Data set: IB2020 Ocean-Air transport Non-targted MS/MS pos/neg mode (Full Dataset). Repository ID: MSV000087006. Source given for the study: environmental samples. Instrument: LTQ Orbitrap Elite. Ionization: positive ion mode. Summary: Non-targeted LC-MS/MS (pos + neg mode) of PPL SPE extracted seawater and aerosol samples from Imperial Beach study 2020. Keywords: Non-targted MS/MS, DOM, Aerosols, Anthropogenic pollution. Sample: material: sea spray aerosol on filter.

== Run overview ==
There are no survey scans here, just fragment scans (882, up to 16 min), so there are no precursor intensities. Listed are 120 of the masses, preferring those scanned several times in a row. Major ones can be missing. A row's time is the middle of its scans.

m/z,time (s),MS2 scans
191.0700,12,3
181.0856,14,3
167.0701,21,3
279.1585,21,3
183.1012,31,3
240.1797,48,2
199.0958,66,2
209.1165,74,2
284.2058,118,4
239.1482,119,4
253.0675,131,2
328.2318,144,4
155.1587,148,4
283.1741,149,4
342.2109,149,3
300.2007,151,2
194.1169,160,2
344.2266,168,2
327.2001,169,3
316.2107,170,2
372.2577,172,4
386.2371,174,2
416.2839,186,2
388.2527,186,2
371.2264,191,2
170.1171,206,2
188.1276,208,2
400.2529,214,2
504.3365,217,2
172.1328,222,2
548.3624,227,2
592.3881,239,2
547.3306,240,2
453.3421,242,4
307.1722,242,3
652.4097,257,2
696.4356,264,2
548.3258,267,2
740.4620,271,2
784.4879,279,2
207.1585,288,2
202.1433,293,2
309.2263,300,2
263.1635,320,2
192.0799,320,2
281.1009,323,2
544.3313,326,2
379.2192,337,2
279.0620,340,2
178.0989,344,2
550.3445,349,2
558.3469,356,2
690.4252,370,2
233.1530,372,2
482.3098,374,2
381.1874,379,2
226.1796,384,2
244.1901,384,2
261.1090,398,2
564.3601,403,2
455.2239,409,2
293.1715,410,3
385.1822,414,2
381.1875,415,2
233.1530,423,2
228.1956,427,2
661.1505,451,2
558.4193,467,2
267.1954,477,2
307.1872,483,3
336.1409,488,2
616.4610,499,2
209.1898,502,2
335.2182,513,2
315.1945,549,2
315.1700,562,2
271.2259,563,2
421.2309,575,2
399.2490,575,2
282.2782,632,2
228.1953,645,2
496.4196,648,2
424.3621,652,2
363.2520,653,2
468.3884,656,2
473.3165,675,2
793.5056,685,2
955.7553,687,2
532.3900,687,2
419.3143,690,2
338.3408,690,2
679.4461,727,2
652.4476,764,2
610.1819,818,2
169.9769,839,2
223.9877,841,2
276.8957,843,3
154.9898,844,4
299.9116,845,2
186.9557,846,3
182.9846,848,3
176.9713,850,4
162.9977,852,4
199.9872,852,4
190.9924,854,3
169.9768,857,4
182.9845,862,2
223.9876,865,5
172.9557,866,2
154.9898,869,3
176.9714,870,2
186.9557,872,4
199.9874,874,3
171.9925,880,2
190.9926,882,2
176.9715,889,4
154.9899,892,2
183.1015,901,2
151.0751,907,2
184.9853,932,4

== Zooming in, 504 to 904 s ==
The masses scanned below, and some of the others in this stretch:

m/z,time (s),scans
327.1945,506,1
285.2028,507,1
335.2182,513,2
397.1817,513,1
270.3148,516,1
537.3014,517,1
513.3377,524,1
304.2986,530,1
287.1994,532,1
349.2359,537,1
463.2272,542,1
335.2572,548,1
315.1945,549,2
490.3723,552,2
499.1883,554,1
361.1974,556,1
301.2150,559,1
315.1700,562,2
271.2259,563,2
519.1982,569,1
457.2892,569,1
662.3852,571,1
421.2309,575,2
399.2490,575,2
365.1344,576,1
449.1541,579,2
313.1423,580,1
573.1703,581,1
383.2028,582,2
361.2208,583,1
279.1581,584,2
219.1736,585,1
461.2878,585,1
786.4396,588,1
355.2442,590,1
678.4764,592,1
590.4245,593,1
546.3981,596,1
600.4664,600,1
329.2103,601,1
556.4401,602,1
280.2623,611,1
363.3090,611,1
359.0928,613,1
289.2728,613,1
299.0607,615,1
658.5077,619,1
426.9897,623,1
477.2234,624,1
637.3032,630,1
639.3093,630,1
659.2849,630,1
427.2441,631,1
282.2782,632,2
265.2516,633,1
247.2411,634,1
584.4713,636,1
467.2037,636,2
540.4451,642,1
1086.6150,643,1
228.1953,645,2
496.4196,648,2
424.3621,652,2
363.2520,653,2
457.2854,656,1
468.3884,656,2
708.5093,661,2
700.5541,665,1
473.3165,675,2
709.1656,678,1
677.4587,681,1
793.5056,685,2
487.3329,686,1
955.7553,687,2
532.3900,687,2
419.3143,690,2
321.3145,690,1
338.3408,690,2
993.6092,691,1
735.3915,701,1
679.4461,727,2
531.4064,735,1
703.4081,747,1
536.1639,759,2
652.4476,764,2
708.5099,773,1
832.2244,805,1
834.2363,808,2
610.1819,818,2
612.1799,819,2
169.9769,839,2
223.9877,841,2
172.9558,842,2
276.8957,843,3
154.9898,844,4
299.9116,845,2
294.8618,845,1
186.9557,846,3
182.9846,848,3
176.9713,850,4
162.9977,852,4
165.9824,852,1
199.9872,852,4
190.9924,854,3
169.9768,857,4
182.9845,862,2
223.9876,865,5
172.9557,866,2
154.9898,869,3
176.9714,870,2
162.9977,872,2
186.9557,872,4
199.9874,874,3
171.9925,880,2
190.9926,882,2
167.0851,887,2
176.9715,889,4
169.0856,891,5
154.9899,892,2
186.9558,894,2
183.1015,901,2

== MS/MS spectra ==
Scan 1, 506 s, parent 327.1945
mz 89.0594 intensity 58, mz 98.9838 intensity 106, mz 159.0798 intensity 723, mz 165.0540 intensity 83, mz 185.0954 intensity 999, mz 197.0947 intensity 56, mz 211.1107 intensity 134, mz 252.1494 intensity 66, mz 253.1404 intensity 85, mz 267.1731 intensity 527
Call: Composition C21H27O3+; not identified further.
Peak assignments: 159.0798 C11H11O+; 165.0540 C9H9O3+; 185.0954 C13H13O+; 197.0947 C14H13O+; 211.1107 C15H15O+; 267.1731 C19H23O+ loss of C2H4O2

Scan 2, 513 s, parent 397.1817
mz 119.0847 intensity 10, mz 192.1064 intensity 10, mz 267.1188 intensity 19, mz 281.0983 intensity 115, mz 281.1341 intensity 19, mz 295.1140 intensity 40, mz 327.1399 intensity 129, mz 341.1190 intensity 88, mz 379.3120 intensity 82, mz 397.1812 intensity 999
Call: C18H30NaO8+; most likely C18H30O8 as [M+Na]+. No structure assigned. Class: Carboxylic acids and derivatives.
Peak assignments: 119.0847 C9H11+; 267.1188 C12H20NaO5+; 281.0983 C12H18NaO6+; 281.1341 C13H22NaO5+; 295.1140 C13H20NaO6+; 327.1399 C14H24NaO7+ loss of C4H6O; 341.1190 C14H22NaO8+ loss of C4H8; 397.1812 precursor

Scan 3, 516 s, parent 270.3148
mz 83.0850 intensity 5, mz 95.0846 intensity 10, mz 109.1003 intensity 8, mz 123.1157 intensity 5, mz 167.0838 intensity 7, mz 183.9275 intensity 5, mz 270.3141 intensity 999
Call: Ion formula probably C18H40N+.

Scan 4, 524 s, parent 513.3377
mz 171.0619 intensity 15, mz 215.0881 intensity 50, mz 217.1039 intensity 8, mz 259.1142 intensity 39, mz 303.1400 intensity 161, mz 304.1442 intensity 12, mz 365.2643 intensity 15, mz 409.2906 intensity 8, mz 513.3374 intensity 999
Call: C26H50NaO8+; most likely C26H50O8 as [M+Na]+. No structure assigned.
Peak assignments: 171.0619 C6H12NaO4+; 215.0881 C8H16NaO5+; 217.1039 C8H18NaO5+; 259.1142 C10H20NaO6+; 303.1400 C12H24NaO7+; 365.2643 C20H38NaO4+; 409.2906 C22H42NaO5+; 513.3374 precursor

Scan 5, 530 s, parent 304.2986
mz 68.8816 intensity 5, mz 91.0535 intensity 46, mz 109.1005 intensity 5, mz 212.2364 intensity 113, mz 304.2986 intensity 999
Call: Composition C21H38N+; not identified further. Class: Benzene and substituted derivatives.
Peak assignments: 91.0535 C7H7+; 109.1005 C8H13+; 212.2364 C14H30N+ loss of C7H8; 304.2986 precursor

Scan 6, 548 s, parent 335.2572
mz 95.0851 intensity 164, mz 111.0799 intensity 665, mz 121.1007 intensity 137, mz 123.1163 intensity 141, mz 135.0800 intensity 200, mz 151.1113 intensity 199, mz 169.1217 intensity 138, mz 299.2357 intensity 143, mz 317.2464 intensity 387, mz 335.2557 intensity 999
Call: C21H35O3+; most likely C21H34O3 as [M+H]+. No structure assigned.
Peak assignments: 95.0851 C7H11+; 111.0799 C7H11O+; 121.1007 C9H13+; 123.1163 C9H15+; 135.0800 C9H11O+; 151.1113 C10H15O+; 169.1217 C10H17O2+; 299.2357 C21H31O+ loss of 2 H2O; 317.2464 C21H33O2+ loss of H2O; 335.2557 precursor

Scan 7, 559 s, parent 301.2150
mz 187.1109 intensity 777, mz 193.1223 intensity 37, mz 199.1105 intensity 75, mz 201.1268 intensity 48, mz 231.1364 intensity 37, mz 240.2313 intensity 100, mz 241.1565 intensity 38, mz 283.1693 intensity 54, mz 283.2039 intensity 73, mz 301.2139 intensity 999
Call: Composition C20H29O2+; not identified further.
Peak assignments: 187.1109 C13H15O+; 193.1223 C12H17O2+; 199.1105 C14H15O+; 201.1268 C14H17O+; 231.1364 C15H19O2+ loss of C5H10; 283.2039 C20H27O+ loss of H2O; 301.2139 precursor

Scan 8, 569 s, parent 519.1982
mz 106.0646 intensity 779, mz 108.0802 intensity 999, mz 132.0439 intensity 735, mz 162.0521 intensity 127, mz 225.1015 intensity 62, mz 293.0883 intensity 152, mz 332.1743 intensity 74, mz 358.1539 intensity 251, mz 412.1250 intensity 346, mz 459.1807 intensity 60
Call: C29H26F3N4O2+; most likely C29H25F3N4O2 as [M+H]+. No structure assigned. Class: Benzene and substituted derivatives.
Peak assignments: 106.0646 C7H8N+; 108.0802 C7H10N+; 132.0439 C8H6NO+; 162.0521 C7H7F3N+; 293.0883 C15H12F3N2O+; 358.1539 C22H20N3O2+

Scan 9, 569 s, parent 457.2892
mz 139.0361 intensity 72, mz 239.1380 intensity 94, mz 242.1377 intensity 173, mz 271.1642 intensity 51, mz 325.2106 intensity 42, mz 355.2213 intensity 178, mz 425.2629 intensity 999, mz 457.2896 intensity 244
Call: Ion formula probably C23H41N2O7+.
Peak assignments: 239.1380 C12H19N2O3+; 242.1377 C12H20NO4+; 271.1642 C13H23N2O4+; 325.2106 C17H29N2O4+; 355.2213 C18H31N2O5+; 425.2629 C22H37N2O6+ loss of CH4O; 457.2896 precursor

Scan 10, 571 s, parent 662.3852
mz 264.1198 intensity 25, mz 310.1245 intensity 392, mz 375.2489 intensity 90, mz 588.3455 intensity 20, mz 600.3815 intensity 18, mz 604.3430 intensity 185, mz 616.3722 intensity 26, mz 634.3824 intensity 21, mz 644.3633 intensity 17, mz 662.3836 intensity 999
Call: C34H57NNaO10+; most likely C34H57NO10 as [M+Na]+. No structure assigned.
Peak assignments: 264.1198 C12H19NNaO4+; 310.1245 C13H21NNaO6+; 375.2489 C21H36NaO4+; 604.3430 C31H51NNaO9+ loss of C3H6O; 662.3836 precursor

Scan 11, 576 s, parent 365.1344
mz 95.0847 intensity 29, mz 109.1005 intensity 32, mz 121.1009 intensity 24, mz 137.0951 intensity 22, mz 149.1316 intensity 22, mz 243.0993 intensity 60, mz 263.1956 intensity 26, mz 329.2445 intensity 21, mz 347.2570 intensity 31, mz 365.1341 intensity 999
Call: Ion formula probably C20H22NaO5+.

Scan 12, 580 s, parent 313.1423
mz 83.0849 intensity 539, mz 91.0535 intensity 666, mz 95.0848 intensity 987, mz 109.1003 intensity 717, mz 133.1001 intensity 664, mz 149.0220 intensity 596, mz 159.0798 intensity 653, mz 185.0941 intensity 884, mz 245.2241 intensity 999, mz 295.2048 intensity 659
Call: Composition C19H21O4+; not identified further.

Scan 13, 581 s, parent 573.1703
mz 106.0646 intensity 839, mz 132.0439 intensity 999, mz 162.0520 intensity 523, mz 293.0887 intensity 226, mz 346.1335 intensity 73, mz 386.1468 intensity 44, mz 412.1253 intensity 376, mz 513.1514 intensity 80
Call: [M+H]+ of C29H22F6N4O2; best candidate, uncertain: O=C(Nc1ccc(Cc2ccc(NC(=O)Nc3ccccc3C(F)(F)F)cc2)cc1)Nc1ccccc1C(F)(F)F. Class: Benzene and substituted derivatives.
Peak assignments: 106.0646 C7H8N+; 132.0439 C8H6NO+; 162.0520 C7H7F3N+; 293.0887 C15H12F3N2O+; 412.1253 C22H17F3N3O2+
Chance of each structure for C29H22F6N4O2 [M+H]+: 0.56 O=C(Nc1ccc(Cc2ccc(NC(=O)Nc3ccccc3C(F)(F)F)cc2)cc1)Nc1ccccc1C(F)(F)F; 0.11 O=C(Nc1ccc(Cc2ccc(NC(=O)Nc3cccc(C(F)(F)F)c3)cc2)cc1)Nc1cccc(C(F)(F)F)c1; 0.33 something else

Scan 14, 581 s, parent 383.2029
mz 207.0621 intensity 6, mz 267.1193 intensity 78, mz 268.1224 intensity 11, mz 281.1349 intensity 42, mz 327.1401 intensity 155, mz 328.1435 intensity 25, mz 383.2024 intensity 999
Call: [M+Na]+ of C18H32O7, probably Tributyl citrate, CCCCOC(=O)CC(O)(CC(=O)OCCCC)C(=O)OCCCC. Class: Carboxylic acids and derivatives.
Peak assignments: 207.0621 C9H12NaO4+; 267.1193 C12H20NaO5+; 281.1349 C13H22NaO5+; 327.1401 C14H24NaO7+ loss of C4H8; 383.2024 precursor
Chance of each structure for C18H32O7 [M+Na]+: 0.87 Tributyl citrate, CCCCOC(=O)CC(O)(CC(=O)OCCCC)C(=O)OCCCC; 0.06 tris(2-methylpropyl) 2-hydroxypropane-1,2,3-tricarboxylate, CC(C)COC(=O)CC(O)(CC(=O)OCC(C)C)C(=O)OCC(C)C; 0.07 something else

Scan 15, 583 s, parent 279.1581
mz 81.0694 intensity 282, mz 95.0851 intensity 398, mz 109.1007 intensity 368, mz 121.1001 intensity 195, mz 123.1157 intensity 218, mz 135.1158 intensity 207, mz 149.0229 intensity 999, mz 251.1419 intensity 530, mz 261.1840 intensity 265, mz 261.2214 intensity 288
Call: C16H23O4+; most likely C16H22O4 as [M+H]+. No structure assigned.
Peak assignments: 81.0694 C6H9+; 95.0851 C7H11+; 109.1007 C8H13+; 121.1001 C9H13+; 123.1157 C9H15+; 135.1158 C10H15+; 149.0229 C8H5O3+
Chance of each structure for C16H22O4 [M+H]+: 0.46 Dibutyl phthalate, CCCCOC(=O)c1ccccc1C(=O)OCCCC; 0.07 Diisobutyl phthalate, CC(C)COC(=O)c1ccccc1C(=O)OCC(C)C; 0.04 MEHP, CCCCC(CC)COC(=O)c1ccccc1C(=O)O; 0.43 something else

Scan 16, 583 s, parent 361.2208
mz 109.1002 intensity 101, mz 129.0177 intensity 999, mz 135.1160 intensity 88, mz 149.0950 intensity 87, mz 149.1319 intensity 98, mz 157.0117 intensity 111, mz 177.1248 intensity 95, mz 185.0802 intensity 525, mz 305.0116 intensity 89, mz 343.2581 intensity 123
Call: Elutes with scan 14, and the two masses fit one molecule, C18H32O7, as [M+Na]+ there and [M+H]+ here. Likely Tributyl citrate, CCCCOC(=O)CC(O)(CC(=O)OCCCC)C(=O)OCCCC or a close isomer (C18H32O7, [M+H]+). Class: Carboxylic acids and derivatives.
Peak assignments: 109.1002 C8H13+; 129.0177 C5H5O4+; 135.1160 C10H15+; 149.0950 C10H13O+; 149.1319 C11H17+; 157.0117 C6H5O5+; 185.0802 C9H13O4+
Chance of each structure for C18H32O7 [M+H]+: 0.43 Tributyl citrate, CCCCOC(=O)CC(O)(CC(=O)OCCCC)C(=O)OCCCC; 0.11 tris(2-methylpropyl) 2-hydroxypropane-1,2,3-tricarboxylate, CC(C)COC(=O)CC(O)(CC(=O)OCC(C)C)C(=O)OCC(C)C; 0.07 5-hexoxy-3-hexoxycarbonyl-3-hydroxy-5-oxopentanoic acid, CCCCCCOC(=O)CC(O)(CC(=O)O)C(=O)OCCCCCC; 0.06 CCCCCCOC(=O)CC(O)(CC(=O)OCCCCCC)C(=O)O; 0.05 tributyl 1-hydroxypropane-1,2,3-tricarboxylate, CCCCOC(=O)CC(C(=O)OCCCC)C(O)C(=O)OCCCC; 0.28 something else

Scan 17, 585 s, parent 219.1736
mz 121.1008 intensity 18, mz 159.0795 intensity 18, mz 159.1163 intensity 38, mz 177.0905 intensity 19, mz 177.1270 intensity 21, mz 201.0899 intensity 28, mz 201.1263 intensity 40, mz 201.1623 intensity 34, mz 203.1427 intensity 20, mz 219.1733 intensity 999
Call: Composition C15H23O+; not identified further.
Peak assignments: 121.1008 C9H13+ loss of C6H10O; 159.1163 C12H15+ loss of C3H8O; 177.1270 C12H17O+ loss of C3H6; 201.1623 C15H21+ loss of H2O; 203.1427 C14H19O+ loss of CH4; 219.1733 precursor

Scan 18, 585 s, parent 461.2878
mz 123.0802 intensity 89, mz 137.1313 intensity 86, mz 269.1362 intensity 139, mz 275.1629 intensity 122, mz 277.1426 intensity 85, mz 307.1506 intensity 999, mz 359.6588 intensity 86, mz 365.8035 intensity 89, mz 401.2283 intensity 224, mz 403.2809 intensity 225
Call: By mass alone: 137.1313 C10H17+, 123.0802 C8H11O+.

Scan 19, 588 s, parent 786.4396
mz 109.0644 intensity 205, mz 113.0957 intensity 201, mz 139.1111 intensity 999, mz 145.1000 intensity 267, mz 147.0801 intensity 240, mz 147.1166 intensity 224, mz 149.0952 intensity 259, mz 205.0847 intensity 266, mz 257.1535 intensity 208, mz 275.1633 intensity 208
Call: Ion formula probably C43H64NO12+.
Peak assignments: 109.0644 C7H9O+; 113.0957 C7H13O+; 139.1111 C9H15O+; 145.1000 C11H13+; 147.0801 C10H11O+; 147.1166 C11H15+; 149.0952 C10H13O+; 205.0847 C12H13O3+; 275.1633 C17H23O3+
Chance of each structure for C43H60O12 [M+NH4]+: 0.26 goniodomin A, C=C1CC(O)C2OC1C(=O)OC(C1(O)OCCC(C)C1C)C=CCC(O)C(O)C(=C)C1CCC(O1)C1C=CCC(O1)C1CCC(=C)C3(CC(C)C(=C)C2O3)O1; 0.03 C=C1CC2OC3(C1)CC(C)C(=C)C(O3)C1CC(C(=C)OC1O)C(=O)OC(C1(O)OCCC(C)C1C)C=CCC(O)C(O)C(=C)C1CCC(O1)C1C=CCC2O1; 0.71 something else

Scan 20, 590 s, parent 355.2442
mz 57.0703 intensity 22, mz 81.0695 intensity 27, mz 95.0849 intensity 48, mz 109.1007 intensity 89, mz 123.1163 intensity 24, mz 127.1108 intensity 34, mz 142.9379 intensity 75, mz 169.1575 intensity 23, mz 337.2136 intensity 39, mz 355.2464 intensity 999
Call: By mass alone: 169.1575 C11H21O+, 127.1108 C8H15O+, 123.1163 C9H15+, 109.1007 C8H13+, 95.0849 C7H11+, 81.0695 C6H9+.

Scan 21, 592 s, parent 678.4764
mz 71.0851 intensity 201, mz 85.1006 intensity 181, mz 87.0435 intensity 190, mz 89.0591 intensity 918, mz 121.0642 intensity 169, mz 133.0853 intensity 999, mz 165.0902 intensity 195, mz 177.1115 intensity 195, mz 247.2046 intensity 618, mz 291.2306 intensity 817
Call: [M+NH4]+ of C35H64O11; a weak lead is CCCCCCCCCc1ccc(OCCOCCOCCOCCOCCOCCOCCOCCOCCOCCO)cc1 or something close to it. Class: Phenol ethers.
Peak assignments: 71.0851 C5H11+; 85.1006 C6H13+; 87.0435 C4H7O2+; 89.0591 C4H9O2+; 121.0642 C8H9O+; 133.0853 C6H13O3+; 165.0902 C10H13O2+; 177.1115 C8H17O4+; 247.2046 C17H27O+; 291.2306 C19H31O2+
Chance of each structure for C35H64O11 [M+NH4]+: 0.18 CCCCCCCCCc1ccc(OCCOCCOCCOCCOCCOCCOCCOCCOCCOCCO)cc1; 0.14 CCCCCCC(C)(C)c1ccc(OCCOCCOCCOCCOCCOCCOCCOCCOCCOCCO)cc1; 0.06 CC(C)CC(C)CC(C)c1ccc(OCCOCCOCCOCCOCCOCCOCCOCCOCCOCCO)cc1; 0.62 something else

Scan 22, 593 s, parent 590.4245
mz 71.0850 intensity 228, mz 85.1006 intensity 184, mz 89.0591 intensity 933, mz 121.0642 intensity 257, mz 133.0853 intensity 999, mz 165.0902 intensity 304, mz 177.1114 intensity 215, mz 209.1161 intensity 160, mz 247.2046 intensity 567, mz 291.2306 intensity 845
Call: [M+NH4]+ of C31H56O9; a weak lead is CCCCCCCCCc1ccc(OCCOCCOCCOCCOCCOCCOCCOCCO)cc1 or something close to it. Class: Phenol ethers.
Peak assignments: 71.0850 C5H11+; 85.1006 C6H13+; 121.0642 C8H9O+; 165.0902 C10H13O2+; 209.1161 C12H17O3+; 247.2046 C17H27O+; 291.2306 C19H31O2+
Chance of each structure for C31H56O9 [M+NH4]+: 0.30 CCCCCCCCCc1ccc(OCCOCCOCCOCCOCCOCCOCCOCCO)cc1; 0.20 CCCCCCC(C)(C)c1ccc(OCCOCCOCCOCCOCCOCCOCCOCCO)cc1; 0.50 something else

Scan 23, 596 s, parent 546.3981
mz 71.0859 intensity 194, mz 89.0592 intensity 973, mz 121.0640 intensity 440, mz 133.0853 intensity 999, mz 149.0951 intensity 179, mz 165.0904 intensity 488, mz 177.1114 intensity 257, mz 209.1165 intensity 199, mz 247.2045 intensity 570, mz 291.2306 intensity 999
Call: [M+NH4]+ of C29H52O8; a weak lead is CCCCCCCCCc1ccc(OCCOCCOCCOCCOCCOCCOCCO)cc1 or something close to it. Class: Benzene and substituted derivatives.
Peak assignments: 71.0859 C5H11+; 121.0640 C8H9O+; 149.0951 C10H13O+; 165.0904 C10H13O2+; 209.1165 C12H17O3+; 247.2045 C17H27O+; 291.2306 C19H31O2+
Chance of each structure for C29H52O8 [M+NH4]+: 0.22 CCCCCCCCCc1ccc(OCCOCCOCCOCCOCCOCCOCCO)cc1; 0.18 CCCCCCC(C)(C)c1ccc(OCCOCCOCCOCCOCCOCCOCCO)cc1; 0.60 something else

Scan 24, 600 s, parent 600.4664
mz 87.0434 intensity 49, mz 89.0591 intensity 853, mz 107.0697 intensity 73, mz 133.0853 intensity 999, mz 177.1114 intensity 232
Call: Likely Polidocanol, CCCCCCCCCCCCOCCOCCOCCOCCOCCOCCOCCOCCOCCO or a close isomer (C30H62O10, [M+NH4]+). Class: Organooxygen compounds.
Peak assignments: 87.0434 C4H7O2+; 89.0591 C4H9O2+; 107.0697 C4H11O3+; 133.0853 C6H13O3+; 177.1114 C8H17O4+

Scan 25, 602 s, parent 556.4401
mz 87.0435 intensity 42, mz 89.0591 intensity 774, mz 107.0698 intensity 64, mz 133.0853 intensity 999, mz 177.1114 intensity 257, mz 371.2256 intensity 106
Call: [M+NH4]+ of C28H58O9; a weak lead is Octaethylene glycol monododecyl ether, CCCCCCCCCCCCOCCOCCOCCOCCOCCOCCOCCOCCO or something close to it. Class: Organooxygen compounds.
Peak assignments: 87.0435 C4H7O2+; 89.0591 C4H9O2+; 107.0698 C4H11O3+; 133.0853 C6H13O3+; 177.1114 C8H17O4+; 371.2256 C16H35O9+

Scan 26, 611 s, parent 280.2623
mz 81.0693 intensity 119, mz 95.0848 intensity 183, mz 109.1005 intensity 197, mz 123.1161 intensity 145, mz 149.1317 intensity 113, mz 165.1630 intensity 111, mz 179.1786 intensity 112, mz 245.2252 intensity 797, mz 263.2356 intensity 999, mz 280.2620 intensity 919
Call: Likely the lipid FA 18:2 amide (C18H33NO, [M+H]+).
Peak assignments: 81.0693 C6H9+; 95.0848 C7H11+; 109.1005 C8H13+; 123.1161 C9H15+; 149.1317 C11H17+; 165.1630 C12H21+; 179.1786 C13H23+; 245.2252 C18H29+ loss of H2O + NH3; 263.2356 C18H31O+ loss of NH3; 280.2620 precursor

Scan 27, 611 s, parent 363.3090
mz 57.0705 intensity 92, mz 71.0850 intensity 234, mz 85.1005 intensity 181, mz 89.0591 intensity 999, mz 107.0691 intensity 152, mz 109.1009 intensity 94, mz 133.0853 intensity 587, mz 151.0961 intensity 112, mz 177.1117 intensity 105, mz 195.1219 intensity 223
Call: [M+H]+ of C20H42O5; a weak lead is 3,6,9,12-Tetraoxatetracosan-1-ol, CCCCCCCCCCCCOCCOCCOCCOCCO or something close to it. Class: Organooxygen compounds.
Peak assignments: 57.0705 C4H9+; 71.0850 C5H11+; 85.1005 C6H13+; 107.0691 C4H11O3+; 109.1009 C8H13+; 151.0961 C6H15O4+; 195.1219 C8H19O5+

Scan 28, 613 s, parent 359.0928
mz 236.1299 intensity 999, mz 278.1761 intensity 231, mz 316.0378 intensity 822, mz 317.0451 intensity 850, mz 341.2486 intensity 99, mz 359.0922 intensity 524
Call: Candidate ion formulas, none certain: C11H23N2O7S2+ 0.17. Precursor loses C3H6 to 317.0451.

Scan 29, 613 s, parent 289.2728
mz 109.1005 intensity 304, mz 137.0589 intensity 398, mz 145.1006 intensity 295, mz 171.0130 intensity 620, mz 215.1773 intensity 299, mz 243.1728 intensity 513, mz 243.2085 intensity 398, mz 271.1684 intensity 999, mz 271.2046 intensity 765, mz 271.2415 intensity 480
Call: Unassigned.

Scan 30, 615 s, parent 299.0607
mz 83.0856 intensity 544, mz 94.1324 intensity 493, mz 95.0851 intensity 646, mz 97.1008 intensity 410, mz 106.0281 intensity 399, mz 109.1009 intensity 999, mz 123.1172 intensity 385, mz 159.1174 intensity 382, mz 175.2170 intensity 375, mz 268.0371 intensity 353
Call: Ion formula probably C9H15O11+. May be an in-source fragment.

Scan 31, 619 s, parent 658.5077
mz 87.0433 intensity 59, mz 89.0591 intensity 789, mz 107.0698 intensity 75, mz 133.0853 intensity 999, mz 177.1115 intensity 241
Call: C33H72NO11+; most likely C33H68O11 as [M+NH4]+. No structure assigned. Class: Organooxygen compounds.
Peak assignments: 87.0433 C4H7O2+; 89.0591 C4H9O2+; 107.0698 C4H11O3+; 133.0853 C6H13O3+; 177.1115 C8H17O4+
Chance of each structure for C33H68O11 [M+NH4]+: 0.23 C13-Alcohol-10-ethoxylate, CCCCCCCCCCCCCOCCOCCOCCOCCOCCOCCOCCOCCOCCOCCO; 0.20 CCCCCCCCCCCC(C)OCCOCCOCCOCCOCCOCCOCCOCCOCCOCCO; 0.05 CC(C)CCCCCCCCCCOCCOCCOCCOCCOCCOCCOCCOCCOCCOCCO; 0.52 something else

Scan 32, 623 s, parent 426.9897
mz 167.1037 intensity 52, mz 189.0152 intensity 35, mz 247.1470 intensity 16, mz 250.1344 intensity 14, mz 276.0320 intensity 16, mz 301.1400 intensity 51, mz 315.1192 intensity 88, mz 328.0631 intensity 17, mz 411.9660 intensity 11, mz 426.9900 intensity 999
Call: Unknown.

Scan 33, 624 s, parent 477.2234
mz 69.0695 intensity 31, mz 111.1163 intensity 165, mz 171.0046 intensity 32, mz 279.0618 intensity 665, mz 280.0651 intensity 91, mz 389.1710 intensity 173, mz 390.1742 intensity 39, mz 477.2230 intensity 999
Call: [M+Na]+ of C27H34O6; a weak lead is CC(C)C(=O)OCC(C)(C)C(OC(=O)c1ccccc1C(=O)OCc1ccccc1)C(C)C or something close to it. Class: Benzene and substituted derivatives.
Peak assignments: 69.0695 C5H9+; 111.1163 C8H15+; 279.0618 C15H12NaO4+; 389.1710 C23H26NaO4+ loss of C4H8O2; 477.2230 precursor

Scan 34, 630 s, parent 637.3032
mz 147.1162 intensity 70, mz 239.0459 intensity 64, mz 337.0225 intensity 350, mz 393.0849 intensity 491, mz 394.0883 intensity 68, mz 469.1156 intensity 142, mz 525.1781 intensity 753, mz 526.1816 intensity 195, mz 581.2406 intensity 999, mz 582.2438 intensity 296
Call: Ion formula probably C33H51O8P2+.
Peak assignments: 147.1162 C11H15+; 239.0459 C11H12O4P+; 337.0225 C11H15O8P2+; 393.0849 C15H23O8P2+; 469.1156 C21H27O8P2+; 525.1781 C25H35O8P2+; 581.2406 C29H43O8P2+ loss of C4H8
Chance of each structure for C33H50O8P2 [M+H]+: 0.47 CC(C)(C)c1ccc(OP2(=O)OCC3(CO2)COP(=O)(Oc2ccc(C(C)(C)C)cc2C(C)(C)C)OC3)c(C(C)(C)C)c1; 0.53 something else

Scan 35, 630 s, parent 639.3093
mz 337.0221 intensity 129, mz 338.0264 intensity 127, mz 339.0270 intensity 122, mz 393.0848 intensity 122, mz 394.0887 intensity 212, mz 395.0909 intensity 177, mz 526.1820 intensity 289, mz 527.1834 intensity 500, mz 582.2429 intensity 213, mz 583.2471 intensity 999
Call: Ion formula probably C33H51O8P2+. The selected precursor is its M+2 isotope peak.

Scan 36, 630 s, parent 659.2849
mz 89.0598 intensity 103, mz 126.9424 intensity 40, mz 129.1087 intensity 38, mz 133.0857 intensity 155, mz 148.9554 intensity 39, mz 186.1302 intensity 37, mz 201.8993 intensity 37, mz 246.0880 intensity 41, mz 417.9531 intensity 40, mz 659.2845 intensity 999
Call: Ion formula probably C33H50NaO8P2+. This ion alone may not settle the call.

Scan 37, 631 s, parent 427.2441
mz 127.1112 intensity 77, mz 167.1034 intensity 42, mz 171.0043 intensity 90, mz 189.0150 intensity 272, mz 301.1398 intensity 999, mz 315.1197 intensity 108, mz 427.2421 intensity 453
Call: C24H36NaO5+; most likely C24H36O5 as [M+Na]+. No structure assigned. Class: Benzene and substituted derivatives.
Peak assignments: 127.1112 C8H15O+; 167.1034 C8H16NaO2+; 189.0150 C8H6NaO4+; 301.1398 C16H22NaO4+; 315.1197 C16H20NaO5+; 427.2421 precursor
Chance of each structure for C24H36O5 [M+Na]+: 0.11 2-O-octanoyl 1-O-octyl benzene-1,2-dicarboxylate, CCCCCCCCOC(=O)c1ccccc1C(=O)OC(=O)CCCCCCC; 0.06 CCCCC(CC)COC(=O)c1ccccc1C(=O)OCC(CC)CCC(C)=O (in silico); 0.83 something else

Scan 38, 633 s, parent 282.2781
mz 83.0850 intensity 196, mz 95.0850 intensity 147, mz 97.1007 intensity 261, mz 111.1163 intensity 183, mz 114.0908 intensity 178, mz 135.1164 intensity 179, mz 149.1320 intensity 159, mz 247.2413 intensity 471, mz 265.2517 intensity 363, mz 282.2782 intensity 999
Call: Tentatively the lipid FA 18:1 amide (C18H35NO, [M+H]+).
Peak assignments: 83.0850 C6H11+; 95.0850 C7H11+; 97.1007 C7H13+; 111.1163 C8H15+; 114.0908 C6H12NO+; 135.1164 C10H15+; 149.1320 C11H17+; 247.2413 C18H31+ loss of H2O + NH3; 265.2517 C18H33O+ loss of NH3; 282.2782 precursor

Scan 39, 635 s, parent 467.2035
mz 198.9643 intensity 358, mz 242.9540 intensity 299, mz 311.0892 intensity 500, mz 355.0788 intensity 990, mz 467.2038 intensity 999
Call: Candidate ion formulas, none certain: C19H35N2O9S+ 0.22.

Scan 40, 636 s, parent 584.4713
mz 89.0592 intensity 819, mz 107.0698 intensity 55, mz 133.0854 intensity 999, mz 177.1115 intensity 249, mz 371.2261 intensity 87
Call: [M+NH4]+ of C30H62O9; a weak lead is CCCCCCCCCCCCCCOCCOCCOCCOCCOCCOCCOCCOCCO or something close to it. Class: Organooxygen compounds.
Peak assignments: 89.0592 C4H9O2+; 107.0698 C4H11O3+; 133.0854 C6H13O3+; 177.1115 C8H17O4+; 371.2261 C16H35O9+

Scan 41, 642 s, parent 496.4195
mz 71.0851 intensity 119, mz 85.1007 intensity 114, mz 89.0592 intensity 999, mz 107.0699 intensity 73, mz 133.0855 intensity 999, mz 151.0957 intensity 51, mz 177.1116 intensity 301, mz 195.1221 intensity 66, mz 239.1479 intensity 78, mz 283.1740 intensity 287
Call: C26H58NO7+; most likely C26H54O7 as [M+NH4]+. No structure assigned.
Peak assignments: 71.0851 C5H11+; 85.1007 C6H13+; 107.0699 C4H11O3+; 151.0957 C6H15O4+; 195.1221 C8H19O5+; 239.1479 C10H23O6+; 283.1740 C12H27O7+

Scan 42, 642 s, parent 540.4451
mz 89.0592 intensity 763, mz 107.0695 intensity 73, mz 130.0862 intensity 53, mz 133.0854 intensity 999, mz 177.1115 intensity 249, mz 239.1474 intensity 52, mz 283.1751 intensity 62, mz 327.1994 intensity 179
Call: [M+NH4]+ of C28H58O8; a weak lead is CCCCCCCCCCCCCCOCCOCCOCCOCCOCCOCCOCCO or something close to it. Class: Organooxygen compounds.
Peak assignments: 107.0695 C4H11O3+; 239.1474 C10H23O6+; 327.1994 C14H31O8+

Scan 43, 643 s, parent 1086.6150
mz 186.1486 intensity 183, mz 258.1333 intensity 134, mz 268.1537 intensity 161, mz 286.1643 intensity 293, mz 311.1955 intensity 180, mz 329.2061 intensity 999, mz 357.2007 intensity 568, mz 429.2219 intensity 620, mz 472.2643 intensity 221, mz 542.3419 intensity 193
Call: C51H88N7O18+; most likely C51H84N6O18 as [M+NH4]+. No structure assigned.
Peak assignments: 186.1486 C10H20NO2+

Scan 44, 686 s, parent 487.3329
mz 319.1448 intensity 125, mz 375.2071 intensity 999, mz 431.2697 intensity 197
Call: C30H48O3P+; most likely C30H47O3P as [M+H]+. No structure assigned. Class: Benzene and substituted derivatives.
Peak assignments: 319.1448 C18H24O3P+; 375.2071 C22H32O3P+; 431.2697 C26H40O3P+ loss of C4H8
Chance of each structure for C30H47O3P [M+H]+: 0.08 CCP(=O)(Oc1ccc(C(C)(C)C)cc1C(C)(C)C)Oc1ccc(C(C)(C)C)cc1C(C)(C)C (in silico); 0.06 bis(2,4-ditert-butyl-6-methylphenyl) hydrogen phosphite, Cc1cc(C(C)(C)C)cc(C(C)(C)C)c1OP(O)Oc1c(C)cc(C(C)(C)C)cc1C(C)(C)C; 0.04 bis(2,4-ditert-butylphenyl) ethyl phosphite, CCOP(Oc1ccc(C(C)(C)C)cc1C(C)(C)C)Oc1ccc(C(C)(C)C)cc1C(C)(C)C; 0.04 bis(2,6-ditert-butyl-4-methylphenyl) hydrogen phosphite, Cc1cc(C(C)(C)C)c(OP(O)Oc2c(C(C)(C)C)cc(C)cc2C(C)(C)C)c(C(C)(C)C)c1; 0.78 something else

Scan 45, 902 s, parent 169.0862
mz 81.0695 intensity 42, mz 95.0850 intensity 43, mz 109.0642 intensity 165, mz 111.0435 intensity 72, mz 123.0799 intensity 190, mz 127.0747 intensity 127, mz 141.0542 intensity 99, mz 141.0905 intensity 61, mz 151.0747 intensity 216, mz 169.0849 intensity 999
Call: C9H13O3+; most likely C9H12O3 as [M+H]+. No structure assigned.
Peak assignments: 81.0695 C6H9+ loss of C3H4O3; 95.0850 C7H11+ loss of C2H2O3; 109.0642 C7H9O+ loss of C2H4O2; 111.0435 C6H7O2+ loss of C3H6O; 123.0799 C8H11O+ loss of CH2O2; 127.0747 C7H11O2+ loss of C2H2O; 141.0542 C7H9O3+ loss of C2H4; 141.0905 C8H13O2+ loss of CO; 151.0747 C9H11O2+ loss of H2O; 169.0849 precursor
Chance of each structure for C9H12O3 [M+H]+: 0.11 3-methyl-2-(3-oxobutyl)-2H-furan-5-one, CC(=O)CCC1OC(=O)C=C1C; 0.04 3,5-dimethyl-5-(2-oxopropyl)furan-2-one, CC(=O)CC1(C)C=C(C)C(=O)O1; 0.03 8-oxaspiro[4.5]decane-7,9-dione, O=C1CC2(CCCC2)CC(=O)O1; 0.82 something else

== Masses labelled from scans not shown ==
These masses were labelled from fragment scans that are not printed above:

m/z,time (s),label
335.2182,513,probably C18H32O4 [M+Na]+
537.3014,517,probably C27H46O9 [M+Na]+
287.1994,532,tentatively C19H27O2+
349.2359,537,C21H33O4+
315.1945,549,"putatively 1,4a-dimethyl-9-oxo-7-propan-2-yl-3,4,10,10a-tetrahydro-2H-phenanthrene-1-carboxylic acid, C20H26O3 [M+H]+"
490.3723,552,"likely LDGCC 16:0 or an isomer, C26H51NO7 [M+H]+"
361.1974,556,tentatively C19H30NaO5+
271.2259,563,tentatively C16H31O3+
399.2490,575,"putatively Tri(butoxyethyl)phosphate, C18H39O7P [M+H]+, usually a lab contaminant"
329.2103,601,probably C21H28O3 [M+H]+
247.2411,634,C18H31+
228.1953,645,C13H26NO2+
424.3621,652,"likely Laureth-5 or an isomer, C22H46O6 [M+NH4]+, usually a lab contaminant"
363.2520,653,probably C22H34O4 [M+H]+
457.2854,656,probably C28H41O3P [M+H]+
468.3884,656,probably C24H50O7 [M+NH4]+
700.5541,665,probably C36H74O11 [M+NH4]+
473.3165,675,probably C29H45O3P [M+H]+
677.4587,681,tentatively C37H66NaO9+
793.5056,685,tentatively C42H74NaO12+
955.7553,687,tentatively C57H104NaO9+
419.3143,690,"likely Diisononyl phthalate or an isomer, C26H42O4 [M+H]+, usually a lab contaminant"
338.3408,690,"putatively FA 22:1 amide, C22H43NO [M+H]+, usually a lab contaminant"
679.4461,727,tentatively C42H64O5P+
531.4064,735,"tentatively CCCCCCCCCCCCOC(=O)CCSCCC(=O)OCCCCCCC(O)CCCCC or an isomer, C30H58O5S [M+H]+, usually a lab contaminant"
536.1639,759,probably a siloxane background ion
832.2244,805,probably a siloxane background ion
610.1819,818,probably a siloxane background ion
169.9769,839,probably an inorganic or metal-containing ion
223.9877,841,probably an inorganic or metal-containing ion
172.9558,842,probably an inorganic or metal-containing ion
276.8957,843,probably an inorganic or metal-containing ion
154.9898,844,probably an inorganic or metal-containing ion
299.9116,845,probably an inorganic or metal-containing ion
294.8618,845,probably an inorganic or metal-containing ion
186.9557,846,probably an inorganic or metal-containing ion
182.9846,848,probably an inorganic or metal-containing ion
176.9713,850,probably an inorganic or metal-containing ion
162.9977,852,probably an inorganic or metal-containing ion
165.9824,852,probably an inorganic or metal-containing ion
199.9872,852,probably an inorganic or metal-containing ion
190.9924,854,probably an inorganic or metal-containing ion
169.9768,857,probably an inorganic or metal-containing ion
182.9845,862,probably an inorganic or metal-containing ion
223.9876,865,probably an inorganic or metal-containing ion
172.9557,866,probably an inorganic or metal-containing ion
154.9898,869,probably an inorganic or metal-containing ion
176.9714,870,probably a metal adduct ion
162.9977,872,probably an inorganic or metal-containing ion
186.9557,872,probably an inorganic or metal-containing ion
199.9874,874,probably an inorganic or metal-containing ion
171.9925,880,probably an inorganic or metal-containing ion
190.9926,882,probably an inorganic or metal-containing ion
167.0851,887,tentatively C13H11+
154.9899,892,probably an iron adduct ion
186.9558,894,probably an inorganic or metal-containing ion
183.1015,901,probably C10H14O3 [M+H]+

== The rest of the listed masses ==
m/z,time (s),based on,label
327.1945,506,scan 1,C21H27O3+
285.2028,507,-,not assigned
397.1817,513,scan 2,probably C18H30O8 [M+Na]+
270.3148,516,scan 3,tentatively C18H40N+
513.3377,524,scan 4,probably C26H50O8 [M+Na]+
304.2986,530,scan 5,C21H38N+
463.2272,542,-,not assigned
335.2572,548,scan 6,probably C21H34O3 [M+H]+
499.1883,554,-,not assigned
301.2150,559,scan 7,C20H29O2+
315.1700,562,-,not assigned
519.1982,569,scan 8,probably C29H25F3N4O2 [M+H]+
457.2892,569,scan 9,tentatively C23H41N2O7+
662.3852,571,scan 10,probably C34H57NO10 [M+Na]+
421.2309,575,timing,"probably [M+Na]+ of the molecule that gives 399.2490 (putatively Tri(butoxyethyl)phosphate), usually a lab contaminant"
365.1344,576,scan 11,tentatively C20H22NaO5+
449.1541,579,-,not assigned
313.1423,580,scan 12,probably C19H21O4+
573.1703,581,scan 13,"tentatively O=C(Nc1ccc(Cc2ccc(NC(=O)Nc3ccccc3C(F)(F)F)cc2)cc1)Nc1ccccc1C(F)(F)F, C29H22F6N4O2 [M+H]+"
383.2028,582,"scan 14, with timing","probably [M+Na]+ of the molecule that gives 361.2208 (likely Tributyl citrate or an isomer), usually a lab contaminant"
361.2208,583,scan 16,"likely Tributyl citrate or an isomer, C18H32O7 [M+H]+, usually a lab contaminant"
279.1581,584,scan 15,probably C16H22O4 [M+H]+
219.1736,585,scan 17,C15H23O+
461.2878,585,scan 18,not assigned
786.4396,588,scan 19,tentatively C43H64NO12+
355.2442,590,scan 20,not assigned
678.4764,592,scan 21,"tentatively CCCCCCCCCc1ccc(OCCOCCOCCOCCOCCOCCOCCOCCOCCOCCO)cc1 or an isomer, C35H64O11 [M+NH4]+, usually a lab contaminant"
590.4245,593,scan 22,"tentatively CCCCCCCCCc1ccc(OCCOCCOCCOCCOCCOCCOCCOCCO)cc1 or an isomer, C31H56O9 [M+NH4]+, usually a lab contaminant"
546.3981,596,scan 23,"tentatively CCCCCCCCCc1ccc(OCCOCCOCCOCCOCCOCCOCCO)cc1 or an isomer, C29H52O8 [M+NH4]+, usually a lab contaminant"
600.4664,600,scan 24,"likely Polidocanol or an isomer, C30H62O10 [M+NH4]+, usually a lab contaminant"
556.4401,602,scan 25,"tentatively Octaethylene glycol monododecyl ether or an isomer, C28H58O9 [M+NH4]+, usually a lab contaminant"
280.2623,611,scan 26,"likely FA 18:2 amide, C18H33NO [M+H]+"
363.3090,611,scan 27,"tentatively 3,6,9,12-Tetraoxatetracosan-1-ol or an isomer, C20H42O5 [M+H]+, usually a lab contaminant"
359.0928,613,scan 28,not assigned
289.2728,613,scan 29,not assigned
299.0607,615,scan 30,tentatively C9H15O11+
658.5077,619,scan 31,probably C33H68O11 [M+NH4]+
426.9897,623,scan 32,not assigned
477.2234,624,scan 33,"tentatively CC(C)C(=O)OCC(C)(C)C(OC(=O)c1ccccc1C(=O)OCc1ccccc1)C(C)C or an isomer, C27H34O6 [M+Na]+, usually a lab contaminant"
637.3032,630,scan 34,tentatively C33H51O8P2+
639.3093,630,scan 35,perhaps an isotope peak of C33H51O8P2+
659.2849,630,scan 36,tentatively C33H50NaO8P2+
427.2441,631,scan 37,probably C24H36O5 [M+Na]+
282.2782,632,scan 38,"tentatively FA 18:1 amide, C18H35NO [M+H]+, usually a lab contaminant"
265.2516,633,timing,"probably [M+H-NH3]+ of the molecule that gives 282.2782 (tentatively FA 18:1 amide), usually a lab contaminant"
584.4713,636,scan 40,"tentatively CCCCCCCCCCCCCCOCCOCCOCCOCCOCCOCCOCCOCCO or an isomer, C30H62O9 [M+NH4]+, usually a lab contaminant"
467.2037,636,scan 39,not assigned
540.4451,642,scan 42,"tentatively CCCCCCCCCCCCCCOCCOCCOCCOCCOCCOCCOCCO or an isomer, C28H58O8 [M+NH4]+, usually a lab contaminant"
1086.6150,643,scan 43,probably C51H84N6O18 [M+NH4]+
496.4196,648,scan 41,probably C26H54O7 [M+NH4]+
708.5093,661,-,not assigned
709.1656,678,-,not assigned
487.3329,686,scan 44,probably C30H47O3P [M+H]+
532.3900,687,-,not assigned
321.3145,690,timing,"probably [M+H-NH3]+ of the molecule that gives 338.3408 (putatively FA 22:1 amide), usually a lab contaminant"
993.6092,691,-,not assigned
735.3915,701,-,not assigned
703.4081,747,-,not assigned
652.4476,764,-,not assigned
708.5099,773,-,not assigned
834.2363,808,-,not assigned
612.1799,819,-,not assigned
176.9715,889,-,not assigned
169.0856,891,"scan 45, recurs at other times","probably C9H12O3 [M+H]+ (perhaps background, or a peak's tail)"

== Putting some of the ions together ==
- At 575 s, 2 masses probably come from one molecule, putatively Tri(butoxyethyl)phosphate (C18H39O7P), usually a lab contaminant: 399.2490 [M+H]+ and 421.2309 [M+Na]+.
- At 583 s, 2 masses probably come from one molecule, likely Tributyl citrate or an isomer (C18H32O7), usually a lab contaminant: 361.2208 [M+H]+ and 383.2028 [M+Na]+.
- At 632 s, 2 masses probably come from one molecule, tentatively FA 18:1 amide (C18H35NO), usually a lab contaminant: 282.2782 [M+H]+ and 265.2516 [M+H-NH3]+.
- At 690 s, 2 masses probably come from one molecule, putatively FA 22:1 amide (C22H43NO), usually a lab contaminant: 338.3408 [M+H]+ and 321.3145 [M+H-NH3]+.